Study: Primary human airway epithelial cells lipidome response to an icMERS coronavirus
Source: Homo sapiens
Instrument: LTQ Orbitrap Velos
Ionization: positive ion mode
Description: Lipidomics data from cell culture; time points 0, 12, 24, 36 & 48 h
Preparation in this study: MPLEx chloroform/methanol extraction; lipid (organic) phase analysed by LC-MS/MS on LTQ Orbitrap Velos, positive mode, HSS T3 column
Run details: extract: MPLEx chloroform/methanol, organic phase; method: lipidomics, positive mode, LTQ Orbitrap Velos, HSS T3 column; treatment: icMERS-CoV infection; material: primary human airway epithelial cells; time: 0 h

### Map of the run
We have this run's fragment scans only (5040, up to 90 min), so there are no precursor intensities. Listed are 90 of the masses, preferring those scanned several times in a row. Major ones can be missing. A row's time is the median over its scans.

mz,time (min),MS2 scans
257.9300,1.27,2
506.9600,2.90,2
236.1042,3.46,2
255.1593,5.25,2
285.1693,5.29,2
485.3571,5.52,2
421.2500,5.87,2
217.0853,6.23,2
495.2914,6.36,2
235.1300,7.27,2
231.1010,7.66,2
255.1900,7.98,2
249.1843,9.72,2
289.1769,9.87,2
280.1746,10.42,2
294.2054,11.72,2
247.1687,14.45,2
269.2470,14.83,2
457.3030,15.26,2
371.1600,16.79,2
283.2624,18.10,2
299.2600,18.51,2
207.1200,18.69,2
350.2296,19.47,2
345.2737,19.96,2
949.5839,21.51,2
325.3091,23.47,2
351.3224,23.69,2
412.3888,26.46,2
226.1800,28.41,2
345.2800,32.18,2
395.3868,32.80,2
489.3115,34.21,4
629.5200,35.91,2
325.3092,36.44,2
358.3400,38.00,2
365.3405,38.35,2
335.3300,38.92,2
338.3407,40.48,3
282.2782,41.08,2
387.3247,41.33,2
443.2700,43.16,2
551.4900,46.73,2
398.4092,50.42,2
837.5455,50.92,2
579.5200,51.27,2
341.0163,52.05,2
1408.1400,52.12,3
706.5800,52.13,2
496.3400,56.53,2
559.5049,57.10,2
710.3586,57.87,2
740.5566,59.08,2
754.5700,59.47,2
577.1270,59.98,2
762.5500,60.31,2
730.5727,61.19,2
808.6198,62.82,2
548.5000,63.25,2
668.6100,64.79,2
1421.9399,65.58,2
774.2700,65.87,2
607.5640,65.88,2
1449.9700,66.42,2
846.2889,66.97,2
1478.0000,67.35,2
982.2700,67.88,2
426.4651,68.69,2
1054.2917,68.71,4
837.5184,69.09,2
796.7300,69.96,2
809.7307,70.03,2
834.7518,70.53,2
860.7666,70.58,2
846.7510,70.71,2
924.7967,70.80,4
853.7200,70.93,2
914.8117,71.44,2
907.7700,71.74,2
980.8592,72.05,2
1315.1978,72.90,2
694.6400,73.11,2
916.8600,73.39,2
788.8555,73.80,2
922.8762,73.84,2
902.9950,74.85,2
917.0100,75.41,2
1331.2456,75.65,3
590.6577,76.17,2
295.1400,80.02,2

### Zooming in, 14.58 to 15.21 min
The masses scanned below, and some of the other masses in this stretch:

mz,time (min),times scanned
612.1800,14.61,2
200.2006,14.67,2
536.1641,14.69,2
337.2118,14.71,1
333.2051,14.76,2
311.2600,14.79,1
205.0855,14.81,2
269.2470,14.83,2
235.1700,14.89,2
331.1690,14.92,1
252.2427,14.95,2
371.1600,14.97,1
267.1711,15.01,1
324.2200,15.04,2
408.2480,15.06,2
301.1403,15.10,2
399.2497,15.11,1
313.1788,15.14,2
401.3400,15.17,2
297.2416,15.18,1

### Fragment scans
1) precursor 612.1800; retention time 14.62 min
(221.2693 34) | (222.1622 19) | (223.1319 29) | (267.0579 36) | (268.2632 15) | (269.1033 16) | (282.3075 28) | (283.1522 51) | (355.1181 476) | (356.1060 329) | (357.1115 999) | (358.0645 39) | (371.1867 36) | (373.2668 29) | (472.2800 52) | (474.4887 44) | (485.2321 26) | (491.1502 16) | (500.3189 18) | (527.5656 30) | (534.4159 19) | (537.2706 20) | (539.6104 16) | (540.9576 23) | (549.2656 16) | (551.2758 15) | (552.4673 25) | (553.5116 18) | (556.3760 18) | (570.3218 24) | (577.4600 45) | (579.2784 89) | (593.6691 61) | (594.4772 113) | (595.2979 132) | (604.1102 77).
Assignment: Reads as siloxane background ion. A better scan would help confirm this.

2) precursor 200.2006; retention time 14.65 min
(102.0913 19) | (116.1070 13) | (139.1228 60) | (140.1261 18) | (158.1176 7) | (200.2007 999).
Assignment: Ion formula probably C12H26NO+.

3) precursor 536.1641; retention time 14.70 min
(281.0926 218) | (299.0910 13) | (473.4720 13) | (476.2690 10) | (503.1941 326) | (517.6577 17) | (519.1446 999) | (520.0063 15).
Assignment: Reads as siloxane background ion. A better scan would help confirm this.

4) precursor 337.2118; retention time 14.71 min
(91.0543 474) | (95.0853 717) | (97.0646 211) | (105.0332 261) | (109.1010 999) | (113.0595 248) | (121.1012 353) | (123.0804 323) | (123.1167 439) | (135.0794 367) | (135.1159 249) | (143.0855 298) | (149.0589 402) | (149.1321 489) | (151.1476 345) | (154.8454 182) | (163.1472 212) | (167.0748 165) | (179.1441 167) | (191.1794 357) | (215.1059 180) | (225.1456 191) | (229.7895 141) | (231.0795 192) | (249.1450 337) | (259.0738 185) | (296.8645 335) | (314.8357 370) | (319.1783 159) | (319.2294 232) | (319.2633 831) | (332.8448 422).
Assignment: Low-mass fragments fit 163.1472 C12H19+, 151.1476 C11H19+, 149.1321 C11H17+, 143.0855 C11H11+, 123.1167 C9H15+, 123.0804 C8H11O+, 121.1012 C9H13+, 113.0595 C6H9O2+, 109.1010 C8H13+, 97.0646 C6H9O+, 95.0853 C7H11+, 91.0543 C7H7+.

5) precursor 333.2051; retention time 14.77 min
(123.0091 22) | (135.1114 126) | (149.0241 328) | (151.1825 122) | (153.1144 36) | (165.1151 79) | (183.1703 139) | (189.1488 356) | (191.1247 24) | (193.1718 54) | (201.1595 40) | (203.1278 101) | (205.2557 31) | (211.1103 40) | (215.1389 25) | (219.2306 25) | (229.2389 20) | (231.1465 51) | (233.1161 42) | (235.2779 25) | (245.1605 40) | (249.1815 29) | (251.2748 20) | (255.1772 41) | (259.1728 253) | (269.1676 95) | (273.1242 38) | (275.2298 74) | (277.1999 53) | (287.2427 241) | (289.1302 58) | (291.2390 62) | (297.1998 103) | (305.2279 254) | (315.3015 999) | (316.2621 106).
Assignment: Ion formula probably C20H29O4+. Some main peaks are unassigned, so the spectrum may be mixed.

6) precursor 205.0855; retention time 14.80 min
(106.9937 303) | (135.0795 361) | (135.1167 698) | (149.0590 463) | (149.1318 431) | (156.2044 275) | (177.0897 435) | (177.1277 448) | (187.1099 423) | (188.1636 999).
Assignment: Ion formula probably C12H13O3+. This spectrum alone may not be enough to confirm it.

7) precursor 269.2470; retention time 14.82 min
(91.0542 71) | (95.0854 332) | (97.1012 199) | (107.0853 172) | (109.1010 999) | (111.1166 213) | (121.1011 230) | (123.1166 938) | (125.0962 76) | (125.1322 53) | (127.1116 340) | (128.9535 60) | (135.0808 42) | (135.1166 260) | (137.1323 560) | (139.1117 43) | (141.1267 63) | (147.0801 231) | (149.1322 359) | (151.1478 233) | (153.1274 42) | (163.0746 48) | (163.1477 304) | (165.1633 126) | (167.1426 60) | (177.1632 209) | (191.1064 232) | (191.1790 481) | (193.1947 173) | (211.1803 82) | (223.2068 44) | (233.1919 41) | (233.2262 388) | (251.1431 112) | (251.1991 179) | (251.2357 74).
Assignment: Likely formula C17H32O2 ([M+H]+, ion C17H33O2+).
Annotated peaks:
  251.2357: C17H31O+ (loss of H2O)
  233.2262: C17H29+ (loss of 2 H2O)
  193.1947: C14H25+ (loss of C3H8O2)
  191.1790: C14H23+
  167.1426: C11H19O+ (loss of C6H14O)
  165.1633: C12H21+ (loss of C5H12O2)
  153.1274: C10H17O+ (loss of C7H16O)
  151.1478: C11H19+ (loss of C6H14O2)
  141.1267: C9H17O+ (loss of C8H16O)
  139.1117: C9H15O+ (loss of C8H18O)
  137.1323: C10H17+ (loss of C7H16O2)
  135.1166: C10H15+
  127.1116: C8H15O+ (loss of C9H18O)
  125.1322: C9H17+ (loss of C8H16O2)
  125.0962: C8H13O+ (loss of C9H20O)
  123.1166: C9H15+ (loss of C8H18O2)
  121.1011: C9H13+
  111.1166: C8H15+ (loss of C9H18O2)
  109.1010: C8H13+ (loss of C9H20O2)
  107.0853: C8H11+
  97.1012: C7H13+ (loss of C10H20O2)
  95.0854: C7H11+ (loss of C10H22O2)
  91.0542: C7H7+

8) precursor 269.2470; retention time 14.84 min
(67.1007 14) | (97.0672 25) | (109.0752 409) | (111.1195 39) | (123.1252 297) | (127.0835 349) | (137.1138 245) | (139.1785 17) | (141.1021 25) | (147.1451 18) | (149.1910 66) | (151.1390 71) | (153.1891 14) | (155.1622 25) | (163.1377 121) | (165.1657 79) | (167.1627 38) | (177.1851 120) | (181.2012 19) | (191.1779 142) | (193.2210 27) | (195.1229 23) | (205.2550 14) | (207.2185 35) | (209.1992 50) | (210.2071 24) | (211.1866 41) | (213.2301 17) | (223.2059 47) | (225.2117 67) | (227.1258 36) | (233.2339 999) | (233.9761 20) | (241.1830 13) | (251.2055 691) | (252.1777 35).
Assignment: Composition C17H33O2+; not identified further. A better scan would help confirm this. Some main peaks are unassigned, so the spectrum may be mixed.

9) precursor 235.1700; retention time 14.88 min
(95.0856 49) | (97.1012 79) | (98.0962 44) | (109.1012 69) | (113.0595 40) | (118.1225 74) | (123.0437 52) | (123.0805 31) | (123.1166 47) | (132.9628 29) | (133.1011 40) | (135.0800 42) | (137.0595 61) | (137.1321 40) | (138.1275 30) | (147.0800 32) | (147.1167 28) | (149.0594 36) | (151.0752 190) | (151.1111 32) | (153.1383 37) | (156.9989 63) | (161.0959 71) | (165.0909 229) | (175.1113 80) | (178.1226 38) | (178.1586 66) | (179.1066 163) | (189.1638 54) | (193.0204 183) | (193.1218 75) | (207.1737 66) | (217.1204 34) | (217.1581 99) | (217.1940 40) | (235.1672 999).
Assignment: Low-mass fragments fit 147.1167 C11H15+, 137.1321 C10H17+, 135.0800 C9H11O+, 133.1011 C10H13+, 123.1166 C9H15+, 123.0805 C8H11O+, 123.0437 C7H7O2+, 113.0595 C6H9O2+, 109.1012 C8H13+, 98.0962 C6H12N+, 97.1012 C7H13+, 95.0856 C7H11+.

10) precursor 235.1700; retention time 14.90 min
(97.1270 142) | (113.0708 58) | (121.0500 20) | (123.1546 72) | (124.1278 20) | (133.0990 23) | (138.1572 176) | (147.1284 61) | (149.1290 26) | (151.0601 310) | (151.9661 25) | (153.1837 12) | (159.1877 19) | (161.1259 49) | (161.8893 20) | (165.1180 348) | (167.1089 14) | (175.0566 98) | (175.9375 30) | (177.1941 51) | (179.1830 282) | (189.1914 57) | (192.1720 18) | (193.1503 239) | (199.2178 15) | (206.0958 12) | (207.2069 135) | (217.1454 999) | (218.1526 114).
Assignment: Unknown.

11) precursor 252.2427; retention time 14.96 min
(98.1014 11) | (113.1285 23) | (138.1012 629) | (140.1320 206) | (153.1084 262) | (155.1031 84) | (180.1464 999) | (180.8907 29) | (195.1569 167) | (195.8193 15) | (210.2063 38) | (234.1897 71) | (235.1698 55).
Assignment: Composition C15H30N3+; not identified further. A better scan would help confirm this. Some main peaks are unassigned, so the spectrum may be mixed.

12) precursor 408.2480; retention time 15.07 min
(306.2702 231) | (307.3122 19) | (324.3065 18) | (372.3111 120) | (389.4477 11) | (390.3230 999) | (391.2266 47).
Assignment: Ion formula probably C21H34N3O5+. A better scan would help confirm this. Some main peaks are unassigned, so the spectrum may be mixed.

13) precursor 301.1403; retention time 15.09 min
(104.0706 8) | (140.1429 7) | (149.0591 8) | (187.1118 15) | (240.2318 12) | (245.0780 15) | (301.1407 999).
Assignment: Ion formula probably C16H22NaO4+.
Annotated peaks:
  301.1407: C16H22NaO4+ (precursor)
  245.0780: C12H14NaO4+ (loss of C4H8)
  187.1118: C13H15O+ (loss of C3H7NaO3)
  149.0591: C9H9O2+ (loss of C7H13NaO2)

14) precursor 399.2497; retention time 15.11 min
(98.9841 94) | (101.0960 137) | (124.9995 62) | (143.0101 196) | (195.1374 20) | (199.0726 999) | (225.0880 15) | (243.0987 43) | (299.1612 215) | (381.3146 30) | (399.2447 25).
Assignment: Neutral formula C18H39O7P ([M+H]+); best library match Tri(butoxyethyl)phosphate, SMILES CCCCOCCOP(=O)(OCCOCCCC)OCCOCCCC. Isomers are not excluded.
Annotated peaks:
  299.1612: C12H28O6P+ (*OP(=O)(OCCOCCCC)OCCOCCCC)
  243.0987: C8H20O6P+ (loss of C10H20O)
  225.0880: C8H18O5P+ (loss of C10H22O2)
  199.0726: C6H16O5P+
  143.0101: C2H8O5P+
  124.9995: C2H6O4P+
  101.0960: C6H13O+ (*CCOCCCC)
  98.9841: H4O4P+

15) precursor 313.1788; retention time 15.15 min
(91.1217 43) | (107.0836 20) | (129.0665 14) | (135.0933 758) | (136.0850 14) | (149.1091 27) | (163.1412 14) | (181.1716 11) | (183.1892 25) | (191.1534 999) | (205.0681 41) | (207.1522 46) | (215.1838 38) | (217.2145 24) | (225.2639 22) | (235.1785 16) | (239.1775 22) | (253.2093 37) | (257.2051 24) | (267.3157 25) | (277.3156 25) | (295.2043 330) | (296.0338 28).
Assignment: Composition C20H25O3+; not identified further. A better scan would help confirm this. Some main peaks are unassigned, so the spectrum may be mixed.

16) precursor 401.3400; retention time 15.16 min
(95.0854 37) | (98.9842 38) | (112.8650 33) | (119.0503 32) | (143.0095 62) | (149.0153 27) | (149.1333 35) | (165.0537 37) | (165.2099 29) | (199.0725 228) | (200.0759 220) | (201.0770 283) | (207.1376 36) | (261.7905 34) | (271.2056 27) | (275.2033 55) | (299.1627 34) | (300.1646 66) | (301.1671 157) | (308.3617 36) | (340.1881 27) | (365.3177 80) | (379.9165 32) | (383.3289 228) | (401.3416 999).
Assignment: Likely formula C27H44O2 ([M+H]+, ion C27H45O2+).

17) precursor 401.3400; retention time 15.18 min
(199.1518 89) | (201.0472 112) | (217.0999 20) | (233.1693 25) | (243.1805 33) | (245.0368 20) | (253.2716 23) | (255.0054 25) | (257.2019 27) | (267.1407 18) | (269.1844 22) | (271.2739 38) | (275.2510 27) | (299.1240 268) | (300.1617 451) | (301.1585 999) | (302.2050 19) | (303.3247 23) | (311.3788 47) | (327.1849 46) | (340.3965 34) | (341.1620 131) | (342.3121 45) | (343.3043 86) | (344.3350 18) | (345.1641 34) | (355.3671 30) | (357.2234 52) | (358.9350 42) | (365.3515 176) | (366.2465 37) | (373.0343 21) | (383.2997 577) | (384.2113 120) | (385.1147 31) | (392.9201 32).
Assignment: Ion formula probably C27H45O2+. A better scan would help confirm this. Some main peaks are unassigned, so the spectrum may be mixed.

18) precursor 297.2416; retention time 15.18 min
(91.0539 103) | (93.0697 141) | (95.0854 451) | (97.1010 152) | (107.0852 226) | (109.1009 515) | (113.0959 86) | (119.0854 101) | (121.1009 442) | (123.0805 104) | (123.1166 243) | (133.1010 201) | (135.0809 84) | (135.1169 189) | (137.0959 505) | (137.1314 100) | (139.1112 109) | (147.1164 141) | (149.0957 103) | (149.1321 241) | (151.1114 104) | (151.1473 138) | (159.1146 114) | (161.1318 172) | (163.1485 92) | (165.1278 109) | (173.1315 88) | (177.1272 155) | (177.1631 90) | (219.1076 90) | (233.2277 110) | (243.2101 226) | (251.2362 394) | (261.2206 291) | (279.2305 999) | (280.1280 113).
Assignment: Composition C18H33O3+; not identified further.
Annotated peaks:
  279.2305: C18H31O2+ (loss of H2O)
  261.2206: C18H29O+ (loss of 2 H2O)
  251.2362: C17H31O+ (loss of CH2O2)
  243.2101: C18H27+ (loss of 3 H2O)
  177.1631: C13H21+ (loss of C5H12O3)
  165.1278: C11H17O+ (loss of C7H16O2)
  163.1485: C12H19+ (loss of C6H14O3)
  161.1318: C12H17+
  151.1473: C11H19+ (loss of C7H14O3)
  151.1114: C10H15O+ (loss of C8H18O2)
  149.1321: C11H17+ (loss of C7H16O3)
  149.0957: C10H13O+
  147.1164: C11H15+
  139.1112: C9H15O+ (loss of C9H18O2)
  137.1314: C10H17+ (loss of C8H16O3)
  137.0959: C9H13O+ (loss of C9H20O2)
  135.1169: C10H15+ (loss of C8H18O3)
  135.0809: C9H11O+
  133.1010: C10H13+
  123.1166: C9H15+ (loss of C9H18O3)
  123.0805: C8H11O+ (loss of C10H22O2)
  121.1009: C9H13+ (loss of C9H20O3)
  119.0854: C9H11+
  113.0959: C7H13O+ (loss of C11H20O2)
  109.1009: C8H13+ (loss of C10H20O3)
  107.0852: C8H11+ (loss of C10H22O3)
  97.1010: C7H13+
  95.0854: C7H11+
  93.0697: C7H9+
  91.0539: C7H7+

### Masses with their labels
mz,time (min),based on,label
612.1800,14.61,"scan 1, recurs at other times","probably a siloxane background ion (perhaps background, or a peak's tail)"
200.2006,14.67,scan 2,tentatively C12H26NO+
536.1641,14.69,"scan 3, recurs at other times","probably a siloxane background ion (perhaps background, or a peak's tail)"
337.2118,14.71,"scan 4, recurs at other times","no label (perhaps background, or a peak's tail)"
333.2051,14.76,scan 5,tentatively C20H29O4+ (the spectrum may be mixed)
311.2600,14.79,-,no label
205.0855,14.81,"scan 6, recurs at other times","tentatively C12H13O3+ (perhaps background, or a peak's tail)"
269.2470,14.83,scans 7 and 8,probably C17H32O2 [M+H]+
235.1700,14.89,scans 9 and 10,no label
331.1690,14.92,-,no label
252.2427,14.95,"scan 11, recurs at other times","probably C15H30N3+ (the spectrum may be mixed) (perhaps background, or a peak's tail)"
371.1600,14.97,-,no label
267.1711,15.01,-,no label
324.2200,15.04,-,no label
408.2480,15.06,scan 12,tentatively C21H34N3O5+ (the spectrum may be mixed)
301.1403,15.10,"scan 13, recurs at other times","tentatively C16H22NaO4+ (perhaps background, or a peak's tail)"
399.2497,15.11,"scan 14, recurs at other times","putatively Tri(butoxyethyl)phosphate, C18H39O7P [M+H]+, usually a lab contaminant (perhaps background, or a peak's tail)"
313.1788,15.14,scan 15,probably C20H25O3+ (the spectrum may be mixed)
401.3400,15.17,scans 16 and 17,probably C27H44O2 [M+H]+
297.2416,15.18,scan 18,C18H33O3+